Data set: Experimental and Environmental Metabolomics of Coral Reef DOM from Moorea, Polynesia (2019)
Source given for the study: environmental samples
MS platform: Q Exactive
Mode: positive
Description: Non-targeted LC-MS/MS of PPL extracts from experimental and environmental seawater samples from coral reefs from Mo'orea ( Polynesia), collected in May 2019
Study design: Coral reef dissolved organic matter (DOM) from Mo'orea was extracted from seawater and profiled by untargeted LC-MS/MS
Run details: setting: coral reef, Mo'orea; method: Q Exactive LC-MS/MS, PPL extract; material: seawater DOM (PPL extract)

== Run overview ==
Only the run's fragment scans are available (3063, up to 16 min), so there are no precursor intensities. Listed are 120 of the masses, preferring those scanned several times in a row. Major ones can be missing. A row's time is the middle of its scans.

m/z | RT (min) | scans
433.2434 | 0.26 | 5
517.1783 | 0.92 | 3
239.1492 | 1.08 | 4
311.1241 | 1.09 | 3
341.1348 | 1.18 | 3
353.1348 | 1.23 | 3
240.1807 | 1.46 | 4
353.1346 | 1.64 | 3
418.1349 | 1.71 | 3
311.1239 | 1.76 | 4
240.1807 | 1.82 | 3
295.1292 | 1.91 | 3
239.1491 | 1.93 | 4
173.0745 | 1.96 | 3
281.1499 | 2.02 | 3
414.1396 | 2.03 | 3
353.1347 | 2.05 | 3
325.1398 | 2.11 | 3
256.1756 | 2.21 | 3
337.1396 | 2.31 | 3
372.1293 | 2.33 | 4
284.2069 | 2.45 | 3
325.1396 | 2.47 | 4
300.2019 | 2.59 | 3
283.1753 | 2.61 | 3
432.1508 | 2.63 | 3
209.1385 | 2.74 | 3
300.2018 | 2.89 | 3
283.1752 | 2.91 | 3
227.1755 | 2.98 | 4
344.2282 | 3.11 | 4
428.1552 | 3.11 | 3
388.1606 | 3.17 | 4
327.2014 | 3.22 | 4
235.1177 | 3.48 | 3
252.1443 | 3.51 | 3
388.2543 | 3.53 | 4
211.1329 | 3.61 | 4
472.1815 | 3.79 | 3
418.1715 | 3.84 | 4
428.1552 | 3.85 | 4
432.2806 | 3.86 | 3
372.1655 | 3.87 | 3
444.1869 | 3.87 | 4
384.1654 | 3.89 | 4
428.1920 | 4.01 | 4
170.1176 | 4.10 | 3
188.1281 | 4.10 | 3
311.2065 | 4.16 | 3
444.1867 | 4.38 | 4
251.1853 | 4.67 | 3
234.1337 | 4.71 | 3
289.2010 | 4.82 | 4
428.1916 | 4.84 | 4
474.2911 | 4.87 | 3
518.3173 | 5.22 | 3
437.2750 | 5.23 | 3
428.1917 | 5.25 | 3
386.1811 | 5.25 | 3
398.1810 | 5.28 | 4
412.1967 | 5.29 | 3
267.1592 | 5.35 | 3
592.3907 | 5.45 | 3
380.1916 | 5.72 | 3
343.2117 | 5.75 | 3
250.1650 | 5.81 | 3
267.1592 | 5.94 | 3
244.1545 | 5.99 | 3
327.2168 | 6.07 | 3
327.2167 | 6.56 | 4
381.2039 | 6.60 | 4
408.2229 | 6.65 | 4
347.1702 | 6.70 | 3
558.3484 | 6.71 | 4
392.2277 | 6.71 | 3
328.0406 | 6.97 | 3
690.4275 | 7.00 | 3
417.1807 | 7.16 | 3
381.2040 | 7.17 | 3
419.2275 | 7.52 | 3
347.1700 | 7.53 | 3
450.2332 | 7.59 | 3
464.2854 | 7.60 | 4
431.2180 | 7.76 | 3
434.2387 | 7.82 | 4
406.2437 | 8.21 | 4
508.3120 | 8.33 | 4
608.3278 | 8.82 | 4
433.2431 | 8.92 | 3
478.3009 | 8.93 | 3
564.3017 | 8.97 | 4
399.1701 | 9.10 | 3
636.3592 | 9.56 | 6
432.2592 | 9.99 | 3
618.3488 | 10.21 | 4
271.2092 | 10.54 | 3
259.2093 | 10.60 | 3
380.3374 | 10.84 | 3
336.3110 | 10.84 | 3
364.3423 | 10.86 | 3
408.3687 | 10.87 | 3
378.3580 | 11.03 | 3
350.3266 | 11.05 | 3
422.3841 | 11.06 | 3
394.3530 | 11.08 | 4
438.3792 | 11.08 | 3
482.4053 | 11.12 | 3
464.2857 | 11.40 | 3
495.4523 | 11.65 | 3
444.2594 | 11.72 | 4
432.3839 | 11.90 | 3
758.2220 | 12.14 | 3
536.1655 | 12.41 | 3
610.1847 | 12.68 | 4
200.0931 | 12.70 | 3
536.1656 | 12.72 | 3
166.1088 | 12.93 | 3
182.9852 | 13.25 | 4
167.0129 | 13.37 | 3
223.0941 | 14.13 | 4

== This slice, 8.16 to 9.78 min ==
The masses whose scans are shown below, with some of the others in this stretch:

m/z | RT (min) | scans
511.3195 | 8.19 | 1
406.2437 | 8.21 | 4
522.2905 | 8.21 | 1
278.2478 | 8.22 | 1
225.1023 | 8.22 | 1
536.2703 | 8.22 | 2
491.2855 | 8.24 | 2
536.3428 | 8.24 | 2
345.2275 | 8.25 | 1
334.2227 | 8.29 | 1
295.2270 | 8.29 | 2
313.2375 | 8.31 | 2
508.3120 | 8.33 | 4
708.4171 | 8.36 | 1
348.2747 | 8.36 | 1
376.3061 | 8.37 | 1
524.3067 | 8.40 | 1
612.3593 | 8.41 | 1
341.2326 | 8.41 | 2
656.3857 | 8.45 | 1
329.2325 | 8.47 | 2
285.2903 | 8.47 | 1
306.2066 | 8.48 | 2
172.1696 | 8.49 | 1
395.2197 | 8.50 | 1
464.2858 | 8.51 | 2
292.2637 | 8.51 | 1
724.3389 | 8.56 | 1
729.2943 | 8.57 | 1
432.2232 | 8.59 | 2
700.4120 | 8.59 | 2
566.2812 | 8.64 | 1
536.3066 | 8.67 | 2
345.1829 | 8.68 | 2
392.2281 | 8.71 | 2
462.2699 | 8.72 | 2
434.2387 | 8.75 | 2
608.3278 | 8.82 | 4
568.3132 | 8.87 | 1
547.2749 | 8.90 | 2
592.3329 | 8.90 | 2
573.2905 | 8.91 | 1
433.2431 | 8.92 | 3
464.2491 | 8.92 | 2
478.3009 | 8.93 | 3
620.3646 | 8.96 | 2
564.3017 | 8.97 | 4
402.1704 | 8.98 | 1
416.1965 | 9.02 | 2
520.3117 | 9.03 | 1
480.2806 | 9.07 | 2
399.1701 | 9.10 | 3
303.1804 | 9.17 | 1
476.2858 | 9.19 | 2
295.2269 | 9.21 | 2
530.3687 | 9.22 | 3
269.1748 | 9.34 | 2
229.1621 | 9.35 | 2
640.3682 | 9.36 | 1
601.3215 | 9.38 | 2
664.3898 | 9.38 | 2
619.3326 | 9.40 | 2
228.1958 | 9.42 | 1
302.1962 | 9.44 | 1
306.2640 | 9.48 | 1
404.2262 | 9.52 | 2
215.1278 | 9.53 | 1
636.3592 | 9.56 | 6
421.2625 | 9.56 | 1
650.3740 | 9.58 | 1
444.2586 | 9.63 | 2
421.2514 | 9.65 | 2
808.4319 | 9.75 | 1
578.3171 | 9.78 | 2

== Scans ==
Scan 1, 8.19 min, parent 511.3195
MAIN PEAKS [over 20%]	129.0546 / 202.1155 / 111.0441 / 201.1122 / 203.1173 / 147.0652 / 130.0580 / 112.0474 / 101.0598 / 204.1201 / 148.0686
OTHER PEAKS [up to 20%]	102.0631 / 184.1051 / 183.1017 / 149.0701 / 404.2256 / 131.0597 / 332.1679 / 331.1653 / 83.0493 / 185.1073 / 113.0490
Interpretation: Low-mass fragments fit 147.0652 C6H11O4+, 111.0441 C6H7O2+, 101.0598 C5H9O2+, 83.0493 C5H7O+.

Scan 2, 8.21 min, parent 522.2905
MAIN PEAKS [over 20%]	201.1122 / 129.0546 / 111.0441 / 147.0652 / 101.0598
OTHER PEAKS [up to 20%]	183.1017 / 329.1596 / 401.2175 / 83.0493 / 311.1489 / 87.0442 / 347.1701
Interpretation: Assigned product ions: 201.1122 C10H17O4+, 147.0652 C6H11O4+, 111.0441 C6H7O2+, 101.0598 C5H9O2+. Ion C24H44NO11+, likely [M+NH4]+ of C24H40O11; structure open.

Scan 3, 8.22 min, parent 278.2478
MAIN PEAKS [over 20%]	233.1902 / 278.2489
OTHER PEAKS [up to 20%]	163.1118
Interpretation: Peaks explained: 233.1902 C16H25O+, 163.1118 C11H15O+. Composition C18H32NO+; not identified further.

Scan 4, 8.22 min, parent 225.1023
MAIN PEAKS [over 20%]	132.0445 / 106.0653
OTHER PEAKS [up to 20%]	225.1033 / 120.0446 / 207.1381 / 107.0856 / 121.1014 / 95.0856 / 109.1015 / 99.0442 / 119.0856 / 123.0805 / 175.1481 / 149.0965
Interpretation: Fragments: 132.0445 C8H6NO+, 120.0446 C7H6NO+, 106.0653 C7H8N+. Composition C14H13N2O+; not identified further.

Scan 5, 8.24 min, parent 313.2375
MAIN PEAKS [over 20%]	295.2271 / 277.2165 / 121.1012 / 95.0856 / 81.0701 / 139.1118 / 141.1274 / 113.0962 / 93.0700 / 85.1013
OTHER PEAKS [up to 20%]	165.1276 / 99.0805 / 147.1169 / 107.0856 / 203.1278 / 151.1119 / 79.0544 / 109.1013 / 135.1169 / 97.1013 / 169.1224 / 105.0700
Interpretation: Assigned ions: 295.2271 C18H31O3+, 277.2165 C18H29O2+, 121.1012 C9H13+. Level 3: related to FA 18:2;O, with +O (+15.9949 Da). That gives C18H32O4 ([M+H]+). The formula is firmer than the structure.

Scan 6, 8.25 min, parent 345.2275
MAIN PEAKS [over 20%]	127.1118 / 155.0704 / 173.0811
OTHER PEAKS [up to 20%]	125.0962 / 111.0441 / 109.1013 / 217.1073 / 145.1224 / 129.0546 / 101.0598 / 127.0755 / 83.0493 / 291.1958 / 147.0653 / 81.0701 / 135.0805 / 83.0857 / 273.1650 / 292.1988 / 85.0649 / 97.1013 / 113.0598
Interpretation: Assigned ions: 173.0811 C8H13O4+, 155.0704 C8H11O3+, 127.1118 C8H15O+. Tentative composition C18H33O6+.

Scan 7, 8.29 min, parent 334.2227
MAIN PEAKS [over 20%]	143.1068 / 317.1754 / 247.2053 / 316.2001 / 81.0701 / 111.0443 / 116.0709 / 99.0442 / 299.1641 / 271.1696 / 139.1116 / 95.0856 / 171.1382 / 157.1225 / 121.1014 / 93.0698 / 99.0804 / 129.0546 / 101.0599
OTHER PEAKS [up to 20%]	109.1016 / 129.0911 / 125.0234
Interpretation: Composition C16H32NO6+; not identified further. A better scan would help confirm this.

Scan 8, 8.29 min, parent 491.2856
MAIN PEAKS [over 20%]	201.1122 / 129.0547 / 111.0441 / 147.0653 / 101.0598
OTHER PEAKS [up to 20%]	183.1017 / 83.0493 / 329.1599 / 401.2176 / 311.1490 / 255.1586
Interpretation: Fragments: 201.1122 C10H17O4+, 183.1017 C10H15O3+, 147.0653 C6H11O4+, 111.0441 C6H7O2+, 101.0598 C5H9O2+, 83.0493 C5H7O+. [M+H]+ of C24H42O10, probably O=C(CCCCC(=O)OCCCCOC(=O)CCCCC(=O)OCCCCO)OCCCCO. Likely class: Carboxylic acids and derivatives.
Chance of each structure for C24H42O10 [M+H]+: O=C(CCCCC(=O)OCCCCOC(=O)CCCCC(=O)OCCCCO)OCCCCO: 0.72; not listed: 0.28

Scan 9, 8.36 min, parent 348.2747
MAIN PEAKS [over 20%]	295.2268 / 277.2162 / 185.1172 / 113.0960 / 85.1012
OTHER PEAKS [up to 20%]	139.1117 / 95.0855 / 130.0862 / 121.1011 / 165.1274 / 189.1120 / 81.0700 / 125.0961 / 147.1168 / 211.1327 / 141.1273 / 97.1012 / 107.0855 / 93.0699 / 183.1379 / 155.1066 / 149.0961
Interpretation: Peaks explained: 295.2268 C18H31O3+, 277.2162 C18H29O2+. Tentatively the lipid FA 18:1;O3 (C18H34O5, [M+NH4]+).

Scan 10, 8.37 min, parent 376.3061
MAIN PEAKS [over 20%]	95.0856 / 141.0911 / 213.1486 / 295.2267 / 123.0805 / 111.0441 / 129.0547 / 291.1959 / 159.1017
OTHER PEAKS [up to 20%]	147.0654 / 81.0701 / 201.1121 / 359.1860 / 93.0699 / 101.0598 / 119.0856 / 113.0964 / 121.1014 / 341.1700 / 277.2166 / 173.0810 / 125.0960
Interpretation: Peaks explained: 295.2267 C18H31O3+, 141.0911 C8H13O2+, 123.0805 C8H11O+, 95.0856 C7H11+. Tentative composition C20H42NO5+.

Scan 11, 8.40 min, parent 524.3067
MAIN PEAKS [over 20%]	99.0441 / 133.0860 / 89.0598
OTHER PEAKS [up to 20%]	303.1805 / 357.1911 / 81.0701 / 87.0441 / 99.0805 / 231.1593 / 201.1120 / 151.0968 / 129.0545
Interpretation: Assigned ions: 133.0860 C6H13O3+, 99.0441 C5H7O2+, 89.0598 C4H9O2+. Ion C24H46NO11+, likely [M+NH4]+ of C24H42O11; structure open. Likely class: Organooxygen compounds.

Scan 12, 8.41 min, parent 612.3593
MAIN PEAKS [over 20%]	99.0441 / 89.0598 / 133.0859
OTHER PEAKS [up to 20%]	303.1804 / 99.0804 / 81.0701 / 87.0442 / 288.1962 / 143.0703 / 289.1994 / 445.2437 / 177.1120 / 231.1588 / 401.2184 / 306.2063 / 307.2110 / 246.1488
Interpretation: Fragment formulas: 303.1804 C15H27O6+, 133.0859 C6H13O3+, 99.0804 C6H11O+, 99.0441 C5H7O2+, 89.0598 C4H9O2+, 81.0701 C6H9+. Ion C28H54NO13+, likely [M+NH4]+ of C28H50O13; structure open. Likely class: Carboxylic acids and derivatives.

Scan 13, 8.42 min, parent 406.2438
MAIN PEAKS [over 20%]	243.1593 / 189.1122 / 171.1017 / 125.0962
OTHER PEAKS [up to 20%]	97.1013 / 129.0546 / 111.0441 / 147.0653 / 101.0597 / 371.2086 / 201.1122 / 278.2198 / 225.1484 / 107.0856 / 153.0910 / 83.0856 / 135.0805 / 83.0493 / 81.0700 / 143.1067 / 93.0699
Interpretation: Fragments: 243.1593 C13H23O4+, 189.1122 C9H17O4+, 171.1017 C9H15O3+. Ion C19H36NO8+, likely [M+NH4]+ of C19H32O8; structure open.

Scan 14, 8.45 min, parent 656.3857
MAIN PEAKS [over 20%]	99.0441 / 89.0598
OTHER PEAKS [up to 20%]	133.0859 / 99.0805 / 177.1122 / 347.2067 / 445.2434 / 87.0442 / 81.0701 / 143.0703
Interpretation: Fragment formulas: 347.2067 C17H31O7+, 177.1122 C8H17O4+, 133.0859 C6H13O3+, 99.0805 C6H11O+, 99.0441 C5H7O2+, 89.0598 C4H9O2+. Ion C30H58NO14+, likely [M+NH4]+ of C30H54O14; structure open. Likely class: Carboxylic acids and derivatives.

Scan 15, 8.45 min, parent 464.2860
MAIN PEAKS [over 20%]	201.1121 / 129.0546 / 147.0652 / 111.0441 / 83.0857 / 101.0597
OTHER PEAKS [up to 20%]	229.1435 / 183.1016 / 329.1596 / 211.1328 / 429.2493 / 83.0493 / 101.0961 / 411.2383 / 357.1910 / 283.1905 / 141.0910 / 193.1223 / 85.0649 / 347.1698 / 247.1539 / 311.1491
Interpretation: Fragments: 201.1121 C10H17O4+, 147.0652 C6H11O4+. Ion C22H42NO9+, likely [M+NH4]+ of C22H38O9; structure open.

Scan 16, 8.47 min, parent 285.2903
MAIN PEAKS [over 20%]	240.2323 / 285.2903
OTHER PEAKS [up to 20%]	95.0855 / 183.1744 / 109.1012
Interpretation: [M+H]+ of C17H36N2O; probably N-[3-(Dimethylamino)propyl]dodecanamide, CCCCCCCCCCCC(=O)NCCCN(C)C or a near isomer. Likely class: Fatty Acyls.

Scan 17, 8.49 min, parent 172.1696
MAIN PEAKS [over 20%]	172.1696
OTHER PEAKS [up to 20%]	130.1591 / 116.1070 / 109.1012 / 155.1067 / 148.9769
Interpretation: Peaks explained: 130.1591 C8H20N+, 116.1070 C6H14NO+. Ion C10H22NO+, likely [M+H]+ of C10H21NO; structure open. Likely class: Carboxylic acids and derivatives.
Chance of each structure for C10H21NO [M+H]+: N,N-Dibutylacetamide, CCCCN(CCCC)C(C)=O: 0.17; not listed: 0.83

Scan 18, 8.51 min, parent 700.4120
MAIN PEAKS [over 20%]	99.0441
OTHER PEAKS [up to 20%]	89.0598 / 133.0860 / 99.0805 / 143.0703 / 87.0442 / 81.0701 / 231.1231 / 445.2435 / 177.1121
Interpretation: Assigned ions: 133.0860 C6H13O3+, 99.0441 C5H7O2+, 89.0598 C4H9O2+. Ion C32H62NO15+, likely [M+NH4]+ of C32H58O15; structure open. Likely class: Carboxylic acids and derivatives.

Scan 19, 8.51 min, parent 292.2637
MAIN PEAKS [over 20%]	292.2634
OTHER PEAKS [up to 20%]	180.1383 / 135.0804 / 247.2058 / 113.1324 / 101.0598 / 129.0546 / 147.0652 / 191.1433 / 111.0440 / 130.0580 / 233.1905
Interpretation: Assigned product ions: 247.2058 C17H27O+, 180.1383 C11H18NO+, 135.0804 C9H11O+, 113.1324 C8H17+. Ion C19H34NO+, likely [M+H]+ of C19H33NO; structure open.

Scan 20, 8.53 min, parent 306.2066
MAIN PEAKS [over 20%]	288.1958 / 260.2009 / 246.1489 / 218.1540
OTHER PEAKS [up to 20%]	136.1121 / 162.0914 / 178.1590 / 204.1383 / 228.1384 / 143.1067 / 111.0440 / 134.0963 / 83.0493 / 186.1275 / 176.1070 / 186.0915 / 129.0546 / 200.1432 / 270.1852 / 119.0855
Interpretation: Fragments: 288.1958 C18H26NO2+, 260.2009 C17H26NO+, 246.1489 C15H20NO2+, 218.1540 C14H20NO+. Ion C18H28NO3+, likely [M+H]+ of C18H27NO3; structure open.
Chance of each structure for C18H27NO3 [M+H]+: 6-[2,6-di(propan-2-yl)anilino]-6-oxohexanoic acid, CC(C)c1cccc(C(C)C)c1NC(=O)CCCCC(=O)O: 0.44; 6-[2,4-di(propan-2-yl)anilino]-6-oxohexanoic acid, CC(C)c1ccc(NC(=O)CCCCC(=O)O)c(C(C)C)c1: 0.06; not listed: 0.50

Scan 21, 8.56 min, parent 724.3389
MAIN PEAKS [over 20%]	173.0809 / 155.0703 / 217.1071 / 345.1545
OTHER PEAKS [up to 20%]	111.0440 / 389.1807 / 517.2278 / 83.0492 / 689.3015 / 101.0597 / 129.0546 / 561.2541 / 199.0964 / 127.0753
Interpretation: Assigned ions: 345.1545 C16H25O8+, 217.1071 C10H17O5+, 173.0809 C8H13O4+, 155.0703 C8H11O3+. Ion C32H54NO17+, likely [M+NH4]+ of C32H50O17; structure open. Likely class: Carboxylic acids and derivatives.

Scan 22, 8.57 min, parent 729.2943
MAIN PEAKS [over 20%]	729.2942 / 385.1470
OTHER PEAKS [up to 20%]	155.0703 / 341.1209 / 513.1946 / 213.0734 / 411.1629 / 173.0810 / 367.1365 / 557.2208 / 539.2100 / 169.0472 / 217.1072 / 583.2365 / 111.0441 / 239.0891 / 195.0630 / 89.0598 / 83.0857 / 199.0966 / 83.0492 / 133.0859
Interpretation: Elutes with scan 21, and together they fit one molecule, C32H50O17, as [M+NH4]+ there and [M+Na]+ here. The ion is then C32H50NaO17+.

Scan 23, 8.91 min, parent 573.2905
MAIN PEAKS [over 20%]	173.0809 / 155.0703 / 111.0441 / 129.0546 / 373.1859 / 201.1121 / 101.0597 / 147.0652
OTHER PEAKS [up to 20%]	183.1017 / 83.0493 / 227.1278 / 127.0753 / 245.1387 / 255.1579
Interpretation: Tentative composition C28H45O12+. This ion alone may not settle the call.

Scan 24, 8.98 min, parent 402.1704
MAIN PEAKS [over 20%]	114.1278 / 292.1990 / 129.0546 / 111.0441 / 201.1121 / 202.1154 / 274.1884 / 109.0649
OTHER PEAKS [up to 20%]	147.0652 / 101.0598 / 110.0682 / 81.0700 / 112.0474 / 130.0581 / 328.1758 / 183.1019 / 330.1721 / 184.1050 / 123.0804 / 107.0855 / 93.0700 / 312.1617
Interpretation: Low-mass fragments fit 147.0652 C6H11O4+, 114.1278 C7H16N+, 111.0441 C6H7O2+, 109.0649 C7H9O+, 101.0598 C5H9O2+.

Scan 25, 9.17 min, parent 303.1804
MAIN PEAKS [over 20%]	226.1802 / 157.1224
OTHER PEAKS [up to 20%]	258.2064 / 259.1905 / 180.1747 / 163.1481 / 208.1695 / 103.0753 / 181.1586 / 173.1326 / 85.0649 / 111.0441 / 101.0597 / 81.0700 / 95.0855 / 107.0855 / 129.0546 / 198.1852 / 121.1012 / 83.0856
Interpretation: Composition C15H27O6+; not identified further. This ion alone may not settle the call. Much of the strong signal is not assigned to this ion.

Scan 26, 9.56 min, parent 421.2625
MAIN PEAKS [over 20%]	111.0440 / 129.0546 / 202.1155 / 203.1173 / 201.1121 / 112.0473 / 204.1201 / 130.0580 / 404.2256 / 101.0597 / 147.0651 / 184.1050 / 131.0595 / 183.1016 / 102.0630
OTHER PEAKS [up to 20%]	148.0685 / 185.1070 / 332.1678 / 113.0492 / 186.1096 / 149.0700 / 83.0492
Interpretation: Composition C20H38NO8+; not identified further. The selected precursor is its M+1 isotope peak.

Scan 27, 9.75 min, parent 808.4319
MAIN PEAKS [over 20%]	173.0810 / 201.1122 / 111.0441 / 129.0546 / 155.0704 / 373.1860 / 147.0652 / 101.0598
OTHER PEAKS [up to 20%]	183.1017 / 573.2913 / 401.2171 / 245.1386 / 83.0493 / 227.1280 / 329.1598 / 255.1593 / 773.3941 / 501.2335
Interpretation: Assigned product ions: 201.1122 C10H17O4+, 173.0810 C8H13O4+, 155.0704 C8H11O3+, 111.0441 C6H7O2+. Ion C38H66NO17+, likely [M+NH4]+ of C38H62O17; structure open.

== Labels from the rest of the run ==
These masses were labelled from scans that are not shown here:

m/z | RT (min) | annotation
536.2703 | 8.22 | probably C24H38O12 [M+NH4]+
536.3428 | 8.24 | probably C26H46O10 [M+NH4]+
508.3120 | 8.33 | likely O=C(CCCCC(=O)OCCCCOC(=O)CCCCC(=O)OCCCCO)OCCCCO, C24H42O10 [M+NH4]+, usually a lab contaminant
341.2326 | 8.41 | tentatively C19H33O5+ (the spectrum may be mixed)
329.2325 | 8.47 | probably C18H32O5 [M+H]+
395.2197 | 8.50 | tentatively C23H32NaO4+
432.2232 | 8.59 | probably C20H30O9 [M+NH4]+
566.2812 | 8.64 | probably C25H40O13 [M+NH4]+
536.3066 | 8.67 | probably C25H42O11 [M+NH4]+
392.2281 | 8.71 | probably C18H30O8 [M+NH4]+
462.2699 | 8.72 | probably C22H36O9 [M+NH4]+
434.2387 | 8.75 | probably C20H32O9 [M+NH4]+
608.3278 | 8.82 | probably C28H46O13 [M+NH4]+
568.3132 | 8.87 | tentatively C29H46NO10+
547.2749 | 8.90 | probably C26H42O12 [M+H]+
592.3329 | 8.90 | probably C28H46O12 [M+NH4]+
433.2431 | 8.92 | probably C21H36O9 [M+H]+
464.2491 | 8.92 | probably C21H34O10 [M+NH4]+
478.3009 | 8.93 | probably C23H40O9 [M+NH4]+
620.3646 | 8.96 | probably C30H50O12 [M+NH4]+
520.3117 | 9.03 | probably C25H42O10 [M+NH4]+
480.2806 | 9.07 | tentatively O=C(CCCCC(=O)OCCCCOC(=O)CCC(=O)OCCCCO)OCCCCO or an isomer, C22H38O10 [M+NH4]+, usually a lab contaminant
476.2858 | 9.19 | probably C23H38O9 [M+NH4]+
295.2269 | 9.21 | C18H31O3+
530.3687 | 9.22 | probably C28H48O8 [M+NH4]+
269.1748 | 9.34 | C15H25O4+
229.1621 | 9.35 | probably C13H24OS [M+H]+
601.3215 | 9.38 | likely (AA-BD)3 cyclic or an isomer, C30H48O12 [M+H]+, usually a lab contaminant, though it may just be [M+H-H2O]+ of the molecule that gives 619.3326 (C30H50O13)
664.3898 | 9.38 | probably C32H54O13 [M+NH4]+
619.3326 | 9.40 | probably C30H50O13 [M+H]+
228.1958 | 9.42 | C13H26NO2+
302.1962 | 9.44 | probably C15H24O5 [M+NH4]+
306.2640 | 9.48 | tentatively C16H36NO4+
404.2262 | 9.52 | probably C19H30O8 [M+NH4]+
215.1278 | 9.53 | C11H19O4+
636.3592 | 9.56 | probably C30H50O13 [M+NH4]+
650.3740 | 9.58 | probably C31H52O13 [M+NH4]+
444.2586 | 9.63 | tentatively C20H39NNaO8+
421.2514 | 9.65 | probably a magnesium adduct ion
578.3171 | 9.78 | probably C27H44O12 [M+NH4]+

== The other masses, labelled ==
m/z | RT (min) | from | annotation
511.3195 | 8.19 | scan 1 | unknown
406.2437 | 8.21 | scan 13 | probably C19H32O8 [M+NH4]+
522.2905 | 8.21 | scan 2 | probably C24H40O11 [M+NH4]+
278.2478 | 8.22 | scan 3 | C18H32NO+
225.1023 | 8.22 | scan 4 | C14H13N2O+
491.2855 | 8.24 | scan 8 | likely O=C(CCCCC(=O)OCCCCOC(=O)CCCCC(=O)OCCCCO)OCCCCO, C24H42O10 [M+H]+, usually a lab contaminant
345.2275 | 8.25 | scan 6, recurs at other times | tentatively C18H33O6+ (perhaps background, or a peak's tail)
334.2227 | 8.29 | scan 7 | probably C16H32NO6+
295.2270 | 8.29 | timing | probably [M+H-2H2O]+ of the molecule that gives 348.2747 (tentatively FA 18:1;O3)
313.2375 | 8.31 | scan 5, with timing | probably [M+H-H2O]+ of the molecule that gives 348.2747 (tentatively FA 18:1;O3)
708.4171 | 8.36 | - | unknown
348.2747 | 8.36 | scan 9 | tentatively FA 18:1;O3, C18H34O5 [M+NH4]+
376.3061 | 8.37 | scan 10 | tentatively C20H42NO5+
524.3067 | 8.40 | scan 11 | probably C24H42O11 [M+NH4]+, in a PEG-type series, so probably a contaminant
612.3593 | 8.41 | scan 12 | probably C28H50O13 [M+NH4]+, in a PEG-type series, so probably a contaminant
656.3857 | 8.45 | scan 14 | probably C30H54O14 [M+NH4]+, in a PEG-type series, so probably a contaminant
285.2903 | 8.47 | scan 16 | likely N-[3-(Dimethylamino)propyl]dodecanamide or an isomer, C17H36N2O [M+H]+, usually a lab contaminant
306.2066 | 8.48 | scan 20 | probably C18H27NO3 [M+H]+
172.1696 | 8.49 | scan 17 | probably C10H21NO [M+H]+
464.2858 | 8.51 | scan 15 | probably C22H38O9 [M+NH4]+
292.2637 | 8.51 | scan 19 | probably C19H33NO [M+H]+
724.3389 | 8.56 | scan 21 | probably C32H50O17 [M+NH4]+
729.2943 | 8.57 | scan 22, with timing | probably [M+Na]+ of the molecule that gives 724.3389 (C32H50O17)
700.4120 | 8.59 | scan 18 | probably C32H58O15 [M+NH4]+, in a PEG-type series, so probably a contaminant
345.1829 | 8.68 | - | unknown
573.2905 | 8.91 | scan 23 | tentatively C28H45O12+
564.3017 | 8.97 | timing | probably [M+NH4]+ of the molecule that gives 547.2749 (C26H42O12)
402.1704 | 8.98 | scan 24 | unknown
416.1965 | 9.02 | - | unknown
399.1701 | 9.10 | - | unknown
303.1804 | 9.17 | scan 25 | probably C15H27O6+ (the spectrum may be mixed)
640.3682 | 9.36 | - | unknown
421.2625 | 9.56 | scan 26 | perhaps an isotope peak of C20H38NO8+
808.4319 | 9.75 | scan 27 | probably C38H62O17 [M+NH4]+

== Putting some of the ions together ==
- At 8.36 min, 3 masses probably come from one molecule, tentatively FA 18:1;O3 (C18H34O5): 348.2747 [M+NH4]+, 313.2375 [M+H-H2O]+ and 295.2270 [M+H-2H2O]+.
- At 8.56 min, 2 masses probably come from one molecule, C32H50O17: 724.3389 [M+NH4]+ and 729.2943 [M+Na]+.
- At 8.90 min, 2 masses probably come from one molecule, C26H42O12: 547.2749 [M+H]+ and 564.3017 [M+NH4]+.